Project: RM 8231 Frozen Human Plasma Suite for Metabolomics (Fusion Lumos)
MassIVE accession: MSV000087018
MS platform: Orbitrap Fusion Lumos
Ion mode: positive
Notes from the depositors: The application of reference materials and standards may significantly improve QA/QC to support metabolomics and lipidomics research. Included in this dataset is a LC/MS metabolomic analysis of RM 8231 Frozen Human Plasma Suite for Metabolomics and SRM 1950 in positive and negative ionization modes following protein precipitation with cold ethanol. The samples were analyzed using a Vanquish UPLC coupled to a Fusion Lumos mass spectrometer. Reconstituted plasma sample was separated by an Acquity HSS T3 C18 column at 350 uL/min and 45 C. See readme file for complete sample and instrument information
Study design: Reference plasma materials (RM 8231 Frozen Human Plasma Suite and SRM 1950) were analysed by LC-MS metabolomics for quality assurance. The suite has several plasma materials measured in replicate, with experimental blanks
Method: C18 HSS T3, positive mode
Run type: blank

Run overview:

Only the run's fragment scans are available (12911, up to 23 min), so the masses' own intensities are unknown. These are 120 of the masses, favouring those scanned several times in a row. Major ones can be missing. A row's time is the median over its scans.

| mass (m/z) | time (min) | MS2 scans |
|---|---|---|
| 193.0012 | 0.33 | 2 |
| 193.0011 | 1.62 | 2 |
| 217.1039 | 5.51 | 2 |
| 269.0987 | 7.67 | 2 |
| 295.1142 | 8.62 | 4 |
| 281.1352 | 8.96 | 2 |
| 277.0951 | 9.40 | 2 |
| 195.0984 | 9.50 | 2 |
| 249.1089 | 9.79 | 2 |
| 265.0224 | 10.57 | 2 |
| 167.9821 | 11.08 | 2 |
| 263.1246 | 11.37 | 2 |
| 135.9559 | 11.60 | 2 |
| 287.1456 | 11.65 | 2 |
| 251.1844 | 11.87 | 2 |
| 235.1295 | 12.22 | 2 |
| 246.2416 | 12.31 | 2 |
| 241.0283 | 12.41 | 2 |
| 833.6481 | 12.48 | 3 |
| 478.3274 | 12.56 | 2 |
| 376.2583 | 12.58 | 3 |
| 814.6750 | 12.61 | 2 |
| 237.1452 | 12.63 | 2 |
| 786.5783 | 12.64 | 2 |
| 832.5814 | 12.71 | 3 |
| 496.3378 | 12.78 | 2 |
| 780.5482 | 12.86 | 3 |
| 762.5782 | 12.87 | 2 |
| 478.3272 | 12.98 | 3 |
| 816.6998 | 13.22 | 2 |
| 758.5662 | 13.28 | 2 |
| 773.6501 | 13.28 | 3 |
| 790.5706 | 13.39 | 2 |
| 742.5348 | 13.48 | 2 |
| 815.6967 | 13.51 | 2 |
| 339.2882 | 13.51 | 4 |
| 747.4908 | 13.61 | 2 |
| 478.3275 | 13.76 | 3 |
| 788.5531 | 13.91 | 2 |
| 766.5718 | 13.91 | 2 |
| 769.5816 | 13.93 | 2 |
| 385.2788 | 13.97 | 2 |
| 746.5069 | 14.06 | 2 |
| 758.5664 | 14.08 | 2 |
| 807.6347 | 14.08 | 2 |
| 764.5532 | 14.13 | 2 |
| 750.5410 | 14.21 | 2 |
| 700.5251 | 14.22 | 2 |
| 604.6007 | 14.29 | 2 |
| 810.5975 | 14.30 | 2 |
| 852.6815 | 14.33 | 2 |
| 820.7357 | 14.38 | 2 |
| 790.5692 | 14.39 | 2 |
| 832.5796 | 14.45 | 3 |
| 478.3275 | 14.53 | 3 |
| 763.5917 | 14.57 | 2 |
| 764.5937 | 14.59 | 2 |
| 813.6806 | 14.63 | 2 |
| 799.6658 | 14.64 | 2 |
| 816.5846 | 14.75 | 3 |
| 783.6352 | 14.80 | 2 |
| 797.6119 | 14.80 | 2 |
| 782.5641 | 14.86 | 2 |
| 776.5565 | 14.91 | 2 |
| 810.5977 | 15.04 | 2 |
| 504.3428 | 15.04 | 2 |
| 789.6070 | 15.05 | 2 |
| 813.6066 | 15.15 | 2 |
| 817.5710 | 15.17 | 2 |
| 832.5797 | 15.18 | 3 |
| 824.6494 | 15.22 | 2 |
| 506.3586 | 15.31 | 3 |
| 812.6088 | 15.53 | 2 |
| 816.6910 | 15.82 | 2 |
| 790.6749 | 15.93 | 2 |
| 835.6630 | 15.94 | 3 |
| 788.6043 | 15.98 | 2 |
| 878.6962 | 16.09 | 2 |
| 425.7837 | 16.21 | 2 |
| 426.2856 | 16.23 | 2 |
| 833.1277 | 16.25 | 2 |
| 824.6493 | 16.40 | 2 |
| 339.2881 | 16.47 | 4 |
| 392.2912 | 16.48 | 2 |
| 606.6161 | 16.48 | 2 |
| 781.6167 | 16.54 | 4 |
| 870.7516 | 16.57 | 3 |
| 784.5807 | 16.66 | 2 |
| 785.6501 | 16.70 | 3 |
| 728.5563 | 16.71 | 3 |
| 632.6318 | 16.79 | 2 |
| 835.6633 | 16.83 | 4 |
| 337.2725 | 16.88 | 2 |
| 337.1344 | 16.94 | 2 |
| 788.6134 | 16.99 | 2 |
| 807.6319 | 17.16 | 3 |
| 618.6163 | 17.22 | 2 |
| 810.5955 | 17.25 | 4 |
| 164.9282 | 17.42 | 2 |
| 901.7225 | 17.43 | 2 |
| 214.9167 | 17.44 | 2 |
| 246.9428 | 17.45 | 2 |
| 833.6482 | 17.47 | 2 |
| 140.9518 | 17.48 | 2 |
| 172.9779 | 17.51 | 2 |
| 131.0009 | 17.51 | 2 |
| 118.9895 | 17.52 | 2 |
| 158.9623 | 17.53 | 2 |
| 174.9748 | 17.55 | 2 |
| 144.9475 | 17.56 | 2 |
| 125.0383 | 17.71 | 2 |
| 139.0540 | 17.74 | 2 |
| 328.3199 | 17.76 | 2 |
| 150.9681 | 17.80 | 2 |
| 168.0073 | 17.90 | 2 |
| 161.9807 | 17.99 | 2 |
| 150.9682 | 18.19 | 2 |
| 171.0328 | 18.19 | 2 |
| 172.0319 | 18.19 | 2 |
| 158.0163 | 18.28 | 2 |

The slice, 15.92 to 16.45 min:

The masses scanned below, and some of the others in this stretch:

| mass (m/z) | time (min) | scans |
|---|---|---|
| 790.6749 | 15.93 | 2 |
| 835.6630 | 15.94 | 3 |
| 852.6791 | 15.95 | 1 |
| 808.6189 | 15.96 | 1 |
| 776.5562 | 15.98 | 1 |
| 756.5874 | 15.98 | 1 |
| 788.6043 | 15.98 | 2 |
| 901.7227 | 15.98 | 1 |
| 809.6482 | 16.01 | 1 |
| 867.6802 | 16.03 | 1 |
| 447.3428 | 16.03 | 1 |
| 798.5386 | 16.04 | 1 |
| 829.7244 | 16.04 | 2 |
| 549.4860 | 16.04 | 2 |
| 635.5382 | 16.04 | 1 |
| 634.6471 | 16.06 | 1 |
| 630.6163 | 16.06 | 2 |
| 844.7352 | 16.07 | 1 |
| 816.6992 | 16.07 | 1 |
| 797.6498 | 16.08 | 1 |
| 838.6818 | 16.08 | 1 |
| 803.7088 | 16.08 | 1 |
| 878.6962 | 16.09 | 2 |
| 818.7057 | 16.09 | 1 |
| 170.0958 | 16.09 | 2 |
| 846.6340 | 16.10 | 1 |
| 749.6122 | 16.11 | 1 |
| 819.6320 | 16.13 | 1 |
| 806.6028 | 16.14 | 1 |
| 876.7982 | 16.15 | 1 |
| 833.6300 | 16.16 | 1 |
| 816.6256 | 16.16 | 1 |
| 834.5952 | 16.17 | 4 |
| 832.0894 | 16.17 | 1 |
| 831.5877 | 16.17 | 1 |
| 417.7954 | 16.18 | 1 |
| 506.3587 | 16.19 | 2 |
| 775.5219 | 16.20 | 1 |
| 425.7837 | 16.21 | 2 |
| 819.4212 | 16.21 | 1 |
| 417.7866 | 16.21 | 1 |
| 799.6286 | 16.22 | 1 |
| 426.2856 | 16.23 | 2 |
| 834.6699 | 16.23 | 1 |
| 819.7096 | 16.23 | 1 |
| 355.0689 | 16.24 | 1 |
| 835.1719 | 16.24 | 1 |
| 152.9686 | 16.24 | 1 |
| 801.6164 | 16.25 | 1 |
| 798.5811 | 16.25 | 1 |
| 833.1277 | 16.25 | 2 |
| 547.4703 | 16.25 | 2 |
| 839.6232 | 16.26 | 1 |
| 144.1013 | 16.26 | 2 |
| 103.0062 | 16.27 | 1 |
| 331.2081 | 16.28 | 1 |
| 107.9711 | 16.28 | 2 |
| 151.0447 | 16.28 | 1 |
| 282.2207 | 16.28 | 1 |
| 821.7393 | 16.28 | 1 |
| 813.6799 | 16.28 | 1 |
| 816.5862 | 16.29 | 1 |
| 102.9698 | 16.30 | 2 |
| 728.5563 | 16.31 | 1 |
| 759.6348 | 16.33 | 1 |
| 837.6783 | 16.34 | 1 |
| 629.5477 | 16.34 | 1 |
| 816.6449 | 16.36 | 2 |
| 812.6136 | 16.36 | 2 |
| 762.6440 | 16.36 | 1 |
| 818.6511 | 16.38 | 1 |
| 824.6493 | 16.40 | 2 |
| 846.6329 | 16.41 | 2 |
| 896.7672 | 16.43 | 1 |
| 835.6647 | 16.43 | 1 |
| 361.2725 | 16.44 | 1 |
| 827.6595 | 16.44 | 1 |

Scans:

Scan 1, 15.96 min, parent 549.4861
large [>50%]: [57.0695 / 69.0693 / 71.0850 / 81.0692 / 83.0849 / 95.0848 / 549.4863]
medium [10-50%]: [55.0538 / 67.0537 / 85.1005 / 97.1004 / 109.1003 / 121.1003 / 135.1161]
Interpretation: Assigned ions: 95.0848 C7H11+, 81.0692 C6H9+, 71.0850 C5H11+, 57.0695 C4H9+. Ion formula C35H65O4+; adduct and structure open. Estimated probability 1.00.

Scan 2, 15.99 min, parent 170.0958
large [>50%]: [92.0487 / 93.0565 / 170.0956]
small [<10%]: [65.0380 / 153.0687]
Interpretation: Fragments: 92.0487 C6H6N+, 65.0380 C5H5+. Ion formula C12H12N+; adduct and structure open. Estimated probability 1.00. Class: Benzene and substituted derivatives.

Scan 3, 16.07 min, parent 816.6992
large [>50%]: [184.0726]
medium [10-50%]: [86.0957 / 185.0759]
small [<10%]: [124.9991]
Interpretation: Tentatively the lipid SM 42:1;O2 (C47H95N2O6P, [M+H]+). The selected precursor is its M+1 isotope peak. Estimated probability 0.57.

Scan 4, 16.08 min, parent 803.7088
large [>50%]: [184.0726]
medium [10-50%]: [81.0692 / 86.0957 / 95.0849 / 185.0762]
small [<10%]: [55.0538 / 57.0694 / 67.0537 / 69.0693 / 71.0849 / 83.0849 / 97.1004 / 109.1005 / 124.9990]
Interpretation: Low-mass fragments fit 95.0849 C7H11+, 86.0957 C5H12N+, 81.0692 C6H9+, 67.0537 C5H7+, 57.0694 C4H9+.

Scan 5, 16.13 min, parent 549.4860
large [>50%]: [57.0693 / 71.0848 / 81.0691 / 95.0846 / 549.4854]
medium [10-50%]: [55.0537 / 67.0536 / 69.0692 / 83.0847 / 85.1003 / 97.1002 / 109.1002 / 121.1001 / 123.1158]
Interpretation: Assigned ions: 95.0846 C7H11+, 71.0848 C5H11+, 57.0693 C4H9+. Ion formula C35H65O4+; adduct and structure open. Estimated probability 1.00. Class: Glycerolipids.

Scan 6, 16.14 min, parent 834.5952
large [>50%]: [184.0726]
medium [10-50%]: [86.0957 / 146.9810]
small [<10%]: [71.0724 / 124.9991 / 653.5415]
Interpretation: Peaks explained: 653.5415 C36H78O7P+, 184.0726 C5H15NO4P+, 124.9991 C2H6O4P+, 86.0957 C5H12N+. Lipid PC 40:6 (C48H84NO8P, [M+H]+); chains and positions are not fixed. Estimated probability 0.96.

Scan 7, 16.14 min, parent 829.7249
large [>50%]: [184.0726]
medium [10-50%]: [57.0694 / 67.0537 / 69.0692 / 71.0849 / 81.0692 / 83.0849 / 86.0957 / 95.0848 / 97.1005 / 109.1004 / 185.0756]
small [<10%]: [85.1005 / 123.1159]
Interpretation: Low-mass fragments fit 95.0848 C7H11+, 86.0957 C5H12N+, 81.0692 C6H9+, 67.0537 C5H7+, 57.0694 C4H9+.

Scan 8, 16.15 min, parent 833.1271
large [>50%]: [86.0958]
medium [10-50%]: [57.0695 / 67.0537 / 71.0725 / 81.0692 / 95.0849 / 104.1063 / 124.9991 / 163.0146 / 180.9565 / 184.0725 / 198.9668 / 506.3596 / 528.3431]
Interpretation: Low-mass fragments fit 104.1063 C5H14NO+, 95.0849 C7H11+, 86.0958 C5H12N+, 81.0692 C6H9+, 67.0537 C5H7+. Often a marker: 104.1063 (choline); isomers are possible.

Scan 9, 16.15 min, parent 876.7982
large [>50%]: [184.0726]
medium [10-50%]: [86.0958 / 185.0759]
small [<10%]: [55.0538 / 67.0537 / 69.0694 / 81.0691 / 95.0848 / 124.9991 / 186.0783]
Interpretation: Low-mass fragments fit 95.0848 C7H11+, 86.0958 C5H12N+, 81.0691 C6H9+, 69.0694 C5H9+, 67.0537 C5H7+.

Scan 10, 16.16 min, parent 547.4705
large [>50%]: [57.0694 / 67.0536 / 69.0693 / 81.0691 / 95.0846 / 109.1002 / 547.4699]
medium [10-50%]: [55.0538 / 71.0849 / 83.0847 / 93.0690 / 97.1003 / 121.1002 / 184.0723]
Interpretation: Fragments: 95.0846 C7H11+, 81.0691 C6H9+. Likely formula C35H64O5 ([M+H-H2O]+, ion C35H63O4+). Estimated probability 0.94.

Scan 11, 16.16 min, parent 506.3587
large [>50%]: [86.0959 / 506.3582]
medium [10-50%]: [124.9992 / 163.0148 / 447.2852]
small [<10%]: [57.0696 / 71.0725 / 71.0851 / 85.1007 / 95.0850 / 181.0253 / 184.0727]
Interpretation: Assigned ions: 163.0148 C5H8O4P+, 86.0959 C5H12N+. Ion formula C26H53NO6P+; adduct and structure open. Estimated probability 1.00.

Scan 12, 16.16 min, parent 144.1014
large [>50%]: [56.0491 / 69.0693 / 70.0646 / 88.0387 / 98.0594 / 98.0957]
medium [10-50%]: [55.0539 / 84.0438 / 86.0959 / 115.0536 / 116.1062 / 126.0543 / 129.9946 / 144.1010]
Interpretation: Assigned product ions: 88.0387 C3H6NO2+, 69.0693 C5H9+. Ion formula C7H14NO2+; adduct and structure open. Estimated probability 0.99.

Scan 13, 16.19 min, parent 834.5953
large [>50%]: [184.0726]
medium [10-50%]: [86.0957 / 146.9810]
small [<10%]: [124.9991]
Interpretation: Fragment formulas: 184.0726 C5H15NO4P+, 124.9991 C2H6O4P+, 86.0957 C5H12N+. Lipid PC 40:6 (C48H84NO8P, [M+H]+); chains and positions are not fixed. Estimated probability 0.98.

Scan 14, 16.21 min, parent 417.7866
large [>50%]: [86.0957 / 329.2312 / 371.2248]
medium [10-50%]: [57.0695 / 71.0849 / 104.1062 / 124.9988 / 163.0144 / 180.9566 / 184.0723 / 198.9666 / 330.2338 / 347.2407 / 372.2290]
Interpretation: Low-mass fragments fit 104.1062 C5H14NO+, 86.0957 C5H12N+, 71.0849 C5H11+, 57.0695 C4H9+. Often a marker: 104.1062 (choline); isomers are possible.

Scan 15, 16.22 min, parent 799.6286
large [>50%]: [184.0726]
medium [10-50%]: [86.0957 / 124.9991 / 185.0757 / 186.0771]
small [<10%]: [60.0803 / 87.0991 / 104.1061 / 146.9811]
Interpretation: Tentative composition C45H88N2O7P+. This ion alone may not settle the call. Estimated probability 0.63.

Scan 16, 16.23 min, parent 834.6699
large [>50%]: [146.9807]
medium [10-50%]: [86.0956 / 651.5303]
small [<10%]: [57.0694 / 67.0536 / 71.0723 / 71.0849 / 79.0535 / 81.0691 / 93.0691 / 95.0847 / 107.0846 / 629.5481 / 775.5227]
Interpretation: Low-mass fragments fit 95.0847 C7H11+, 93.0691 C7H9+, 86.0956 C5H12N+, 81.0691 C6H9+, 57.0694 C4H9+.

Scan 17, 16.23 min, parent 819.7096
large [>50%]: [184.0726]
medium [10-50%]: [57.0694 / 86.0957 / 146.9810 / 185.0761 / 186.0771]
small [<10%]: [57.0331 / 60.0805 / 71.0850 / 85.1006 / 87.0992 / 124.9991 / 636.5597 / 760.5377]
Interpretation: Low-mass fragments fit 86.0957 C5H12N+, 85.1006 C6H13+, 71.0850 C5H11+, 60.0805 C3H10N+, 57.0694 C4H9+.

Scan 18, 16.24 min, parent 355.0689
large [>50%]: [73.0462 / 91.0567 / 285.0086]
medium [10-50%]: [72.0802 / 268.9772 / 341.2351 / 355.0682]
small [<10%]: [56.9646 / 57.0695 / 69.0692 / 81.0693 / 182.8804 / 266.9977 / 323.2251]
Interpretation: Likely metal adduct ion. Estimated probability 0.97.

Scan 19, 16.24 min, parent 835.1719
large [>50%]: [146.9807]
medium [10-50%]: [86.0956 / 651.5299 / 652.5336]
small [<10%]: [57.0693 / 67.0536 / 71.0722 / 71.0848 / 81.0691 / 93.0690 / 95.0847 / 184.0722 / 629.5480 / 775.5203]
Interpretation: Low-mass fragments fit 95.0847 C7H11+, 86.0956 C5H12N+, 81.0691 C6H9+, 67.0536 C5H7+, 57.0693 C4H9+.

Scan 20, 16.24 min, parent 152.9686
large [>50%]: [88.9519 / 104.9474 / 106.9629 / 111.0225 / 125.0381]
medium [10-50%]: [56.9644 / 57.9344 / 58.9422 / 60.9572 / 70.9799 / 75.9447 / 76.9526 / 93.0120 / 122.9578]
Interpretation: Losses from the precursor: CH2O to 122.9578, CH2O2 to 106.9629, CH2O2 + H2O to 88.9519.

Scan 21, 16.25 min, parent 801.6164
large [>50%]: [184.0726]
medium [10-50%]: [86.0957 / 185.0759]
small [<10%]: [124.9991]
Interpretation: Tentative composition C45H87NO8P+.

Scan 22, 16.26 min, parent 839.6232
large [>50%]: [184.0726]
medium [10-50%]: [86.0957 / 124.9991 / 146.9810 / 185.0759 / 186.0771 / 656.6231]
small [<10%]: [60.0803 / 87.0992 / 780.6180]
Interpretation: Tentative composition C45H89N2NaO8P+. This ion alone may not settle the call. Estimated probability 0.79.

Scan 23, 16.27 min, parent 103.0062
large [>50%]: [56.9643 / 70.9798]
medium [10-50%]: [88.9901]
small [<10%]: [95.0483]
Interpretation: Probably not a sample metabolite as such: calcium adduct ion, CaC2H7O2+. Estimated probability 0.87.

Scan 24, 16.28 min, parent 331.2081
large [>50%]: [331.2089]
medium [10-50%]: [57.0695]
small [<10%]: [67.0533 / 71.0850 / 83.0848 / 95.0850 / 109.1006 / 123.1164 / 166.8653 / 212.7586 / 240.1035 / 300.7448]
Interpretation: Formula candidates: C21H31OS+ 0.55; C15H32NaO6+ 0.26. Under C21H31OS+: peaks explained: 123.1164 C9H15+, 109.1006 C8H13+, 95.0850 C7H11+, 83.0848 C6H11+, 71.0850 C5H11+, 57.0695 C4H9+.

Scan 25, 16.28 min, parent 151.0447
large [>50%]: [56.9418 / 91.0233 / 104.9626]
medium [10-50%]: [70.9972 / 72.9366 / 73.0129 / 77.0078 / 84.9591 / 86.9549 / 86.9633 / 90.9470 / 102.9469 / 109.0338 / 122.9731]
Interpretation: Losses from the precursor: C2H2O to 109.0338, C2H4O2 to 91.0233.

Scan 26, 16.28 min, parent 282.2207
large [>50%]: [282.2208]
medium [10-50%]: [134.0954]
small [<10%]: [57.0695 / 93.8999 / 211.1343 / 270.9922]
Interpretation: Assigned ions: 134.0954 C9H12N+, 57.0695 C4H9+. Likely DBDPA, CC(C)(C)c1ccc(Nc2ccc(C(C)(C)C)cc2)cc1 (C20H27N, [M+H]+). Estimated probability 0.81.
Candidates for C20H27N [M+H]+, with the chance of each:
  DBDPA, CC(C)(C)c1ccc(Nc2ccc(C(C)(C)C)cc2)cc1 (0.81)
  none of these (0.19)

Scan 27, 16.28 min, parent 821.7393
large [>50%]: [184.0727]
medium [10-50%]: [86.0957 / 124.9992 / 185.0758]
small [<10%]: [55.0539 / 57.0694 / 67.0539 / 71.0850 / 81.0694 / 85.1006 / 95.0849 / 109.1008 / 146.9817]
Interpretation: Low-mass fragments fit 95.0849 C7H11+, 86.0957 C5H12N+, 81.0694 C6H9+, 67.0539 C5H7+, 57.0694 C4H9+.

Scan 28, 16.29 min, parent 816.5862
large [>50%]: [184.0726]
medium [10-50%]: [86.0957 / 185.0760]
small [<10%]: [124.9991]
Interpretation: Tentative composition C46H84NNaO7P+. Estimated probability 0.57.

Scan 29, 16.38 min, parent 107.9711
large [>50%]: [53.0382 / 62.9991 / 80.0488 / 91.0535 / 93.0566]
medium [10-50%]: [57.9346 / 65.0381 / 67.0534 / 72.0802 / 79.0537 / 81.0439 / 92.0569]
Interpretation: No annotation.

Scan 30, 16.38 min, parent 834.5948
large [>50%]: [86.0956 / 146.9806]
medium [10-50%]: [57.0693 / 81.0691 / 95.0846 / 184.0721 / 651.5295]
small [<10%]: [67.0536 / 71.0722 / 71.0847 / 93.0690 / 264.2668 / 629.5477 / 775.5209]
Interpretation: Assigned product ions: 146.9806 C2H5NaO4P+, 95.0846 C7H11+, 86.0956 C5H12N+, 81.0691 C6H9+, 67.0536 C5H7+, 57.0693 C4H9+. Likely formula C46H86NO8P ([M+Na]+, ion C46H86NNaO8P+). Estimated probability 0.82.

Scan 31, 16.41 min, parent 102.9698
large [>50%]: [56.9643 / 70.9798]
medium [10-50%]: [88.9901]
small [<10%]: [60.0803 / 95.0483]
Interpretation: Probably not a sample metabolite as such: calcium adduct ion, CaCH3O3+. Estimated probability 0.91.

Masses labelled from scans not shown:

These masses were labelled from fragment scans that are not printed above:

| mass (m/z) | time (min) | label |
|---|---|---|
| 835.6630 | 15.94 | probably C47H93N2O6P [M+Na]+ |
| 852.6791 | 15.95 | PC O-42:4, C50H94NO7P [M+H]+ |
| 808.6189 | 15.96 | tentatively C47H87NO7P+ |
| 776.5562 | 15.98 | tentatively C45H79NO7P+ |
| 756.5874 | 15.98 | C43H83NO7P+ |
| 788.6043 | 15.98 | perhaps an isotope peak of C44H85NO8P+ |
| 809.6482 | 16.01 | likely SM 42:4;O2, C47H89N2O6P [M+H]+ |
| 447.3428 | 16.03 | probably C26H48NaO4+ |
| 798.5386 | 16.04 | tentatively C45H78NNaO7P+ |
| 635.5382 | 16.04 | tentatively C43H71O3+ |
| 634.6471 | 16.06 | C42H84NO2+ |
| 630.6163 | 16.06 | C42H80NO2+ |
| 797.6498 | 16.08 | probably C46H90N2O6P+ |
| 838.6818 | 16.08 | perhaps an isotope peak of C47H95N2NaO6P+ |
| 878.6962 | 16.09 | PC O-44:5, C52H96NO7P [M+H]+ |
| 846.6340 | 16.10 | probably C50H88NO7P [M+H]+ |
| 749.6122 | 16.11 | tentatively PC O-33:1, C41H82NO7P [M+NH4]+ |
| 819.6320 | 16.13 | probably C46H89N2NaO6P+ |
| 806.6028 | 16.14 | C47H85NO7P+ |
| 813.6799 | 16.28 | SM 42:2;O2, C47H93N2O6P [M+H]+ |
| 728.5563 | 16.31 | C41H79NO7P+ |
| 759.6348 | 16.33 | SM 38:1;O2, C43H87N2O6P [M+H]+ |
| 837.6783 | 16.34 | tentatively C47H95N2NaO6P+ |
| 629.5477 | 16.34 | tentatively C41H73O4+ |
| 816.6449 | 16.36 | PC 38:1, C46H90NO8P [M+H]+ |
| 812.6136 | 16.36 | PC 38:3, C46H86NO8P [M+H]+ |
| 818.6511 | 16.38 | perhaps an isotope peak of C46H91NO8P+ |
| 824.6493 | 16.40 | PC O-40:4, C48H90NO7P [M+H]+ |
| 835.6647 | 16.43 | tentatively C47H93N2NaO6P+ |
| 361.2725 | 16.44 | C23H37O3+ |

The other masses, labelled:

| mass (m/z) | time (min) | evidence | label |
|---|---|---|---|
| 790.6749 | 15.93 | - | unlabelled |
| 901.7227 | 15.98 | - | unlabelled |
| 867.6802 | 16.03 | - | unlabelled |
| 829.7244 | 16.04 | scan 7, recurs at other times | unlabelled (perhaps background, or a peak's tail) |
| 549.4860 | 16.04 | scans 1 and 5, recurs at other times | C35H65O4+ (perhaps background, or a peak's tail) |
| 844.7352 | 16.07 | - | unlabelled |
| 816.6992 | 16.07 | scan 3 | perhaps an isotope peak of C47H96N2O6P+ |
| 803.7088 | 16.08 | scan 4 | unlabelled |
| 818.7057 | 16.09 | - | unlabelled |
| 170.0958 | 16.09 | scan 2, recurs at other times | C12H12N+ (perhaps background, or a peak's tail) |
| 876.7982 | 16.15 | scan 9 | unlabelled |
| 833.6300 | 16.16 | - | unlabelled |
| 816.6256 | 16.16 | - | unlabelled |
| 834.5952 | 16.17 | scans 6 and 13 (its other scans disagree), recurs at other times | PC 40:6, C48H84NO8P [M+H]+ (perhaps background, or a peak's tail) |
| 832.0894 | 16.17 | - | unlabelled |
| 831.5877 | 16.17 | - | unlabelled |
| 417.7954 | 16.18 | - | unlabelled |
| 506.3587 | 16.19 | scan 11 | C26H53NO6P+ |
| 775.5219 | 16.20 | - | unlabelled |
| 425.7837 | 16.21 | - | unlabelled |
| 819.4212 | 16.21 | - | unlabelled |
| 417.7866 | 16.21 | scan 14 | unlabelled |
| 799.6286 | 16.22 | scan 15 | tentatively C45H88N2O7P+ |
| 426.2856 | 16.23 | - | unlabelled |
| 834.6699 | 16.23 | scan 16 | unlabelled |
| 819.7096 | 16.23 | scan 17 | unlabelled |
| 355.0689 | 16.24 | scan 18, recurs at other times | probably a metal adduct ion (perhaps background, or a peak's tail) |
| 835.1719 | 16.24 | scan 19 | unlabelled |
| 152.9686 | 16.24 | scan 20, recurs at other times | unlabelled (perhaps background, or a peak's tail) |
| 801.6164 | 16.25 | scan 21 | perhaps an isotope peak of C45H87NO8P+ |
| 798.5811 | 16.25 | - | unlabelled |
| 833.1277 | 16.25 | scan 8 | unlabelled |
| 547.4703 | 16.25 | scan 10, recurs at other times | probably C35H64O5 [M+H-H2O]+ (perhaps background, or a peak's tail) |
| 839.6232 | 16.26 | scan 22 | tentatively C45H89N2NaO8P+ |
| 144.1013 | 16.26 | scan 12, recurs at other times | C7H14NO2+ (perhaps background, or a peak's tail) |
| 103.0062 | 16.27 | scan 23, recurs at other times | probably a calcium adduct ion (perhaps background, or a peak's tail) |
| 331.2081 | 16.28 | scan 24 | unlabelled |
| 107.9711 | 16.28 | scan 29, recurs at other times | unlabelled (perhaps background, or a peak's tail) |
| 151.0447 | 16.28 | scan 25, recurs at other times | unlabelled (perhaps background, or a peak's tail) |
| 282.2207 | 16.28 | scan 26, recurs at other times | likely DBDPA, C20H27N [M+H]+, usually a lab contaminant (perhaps background, or a peak's tail) |
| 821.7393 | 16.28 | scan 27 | unlabelled |
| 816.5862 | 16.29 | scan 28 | tentatively C46H84NNaO7P+ |
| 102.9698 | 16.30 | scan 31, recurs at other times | probably a calcium adduct ion (perhaps background, or a peak's tail) |
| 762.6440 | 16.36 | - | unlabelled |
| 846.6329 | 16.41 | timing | probably [M+Na]+ of the molecule that gives 824.6493 (PC O-40:4) |
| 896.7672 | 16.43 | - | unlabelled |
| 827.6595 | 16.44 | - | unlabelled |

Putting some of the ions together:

- At 16.40 min, 2 masses probably come from one molecule, PC O-40:4 (C48H90NO7P): 824.6493 [M+H]+ and 846.6329 [M+Na]+.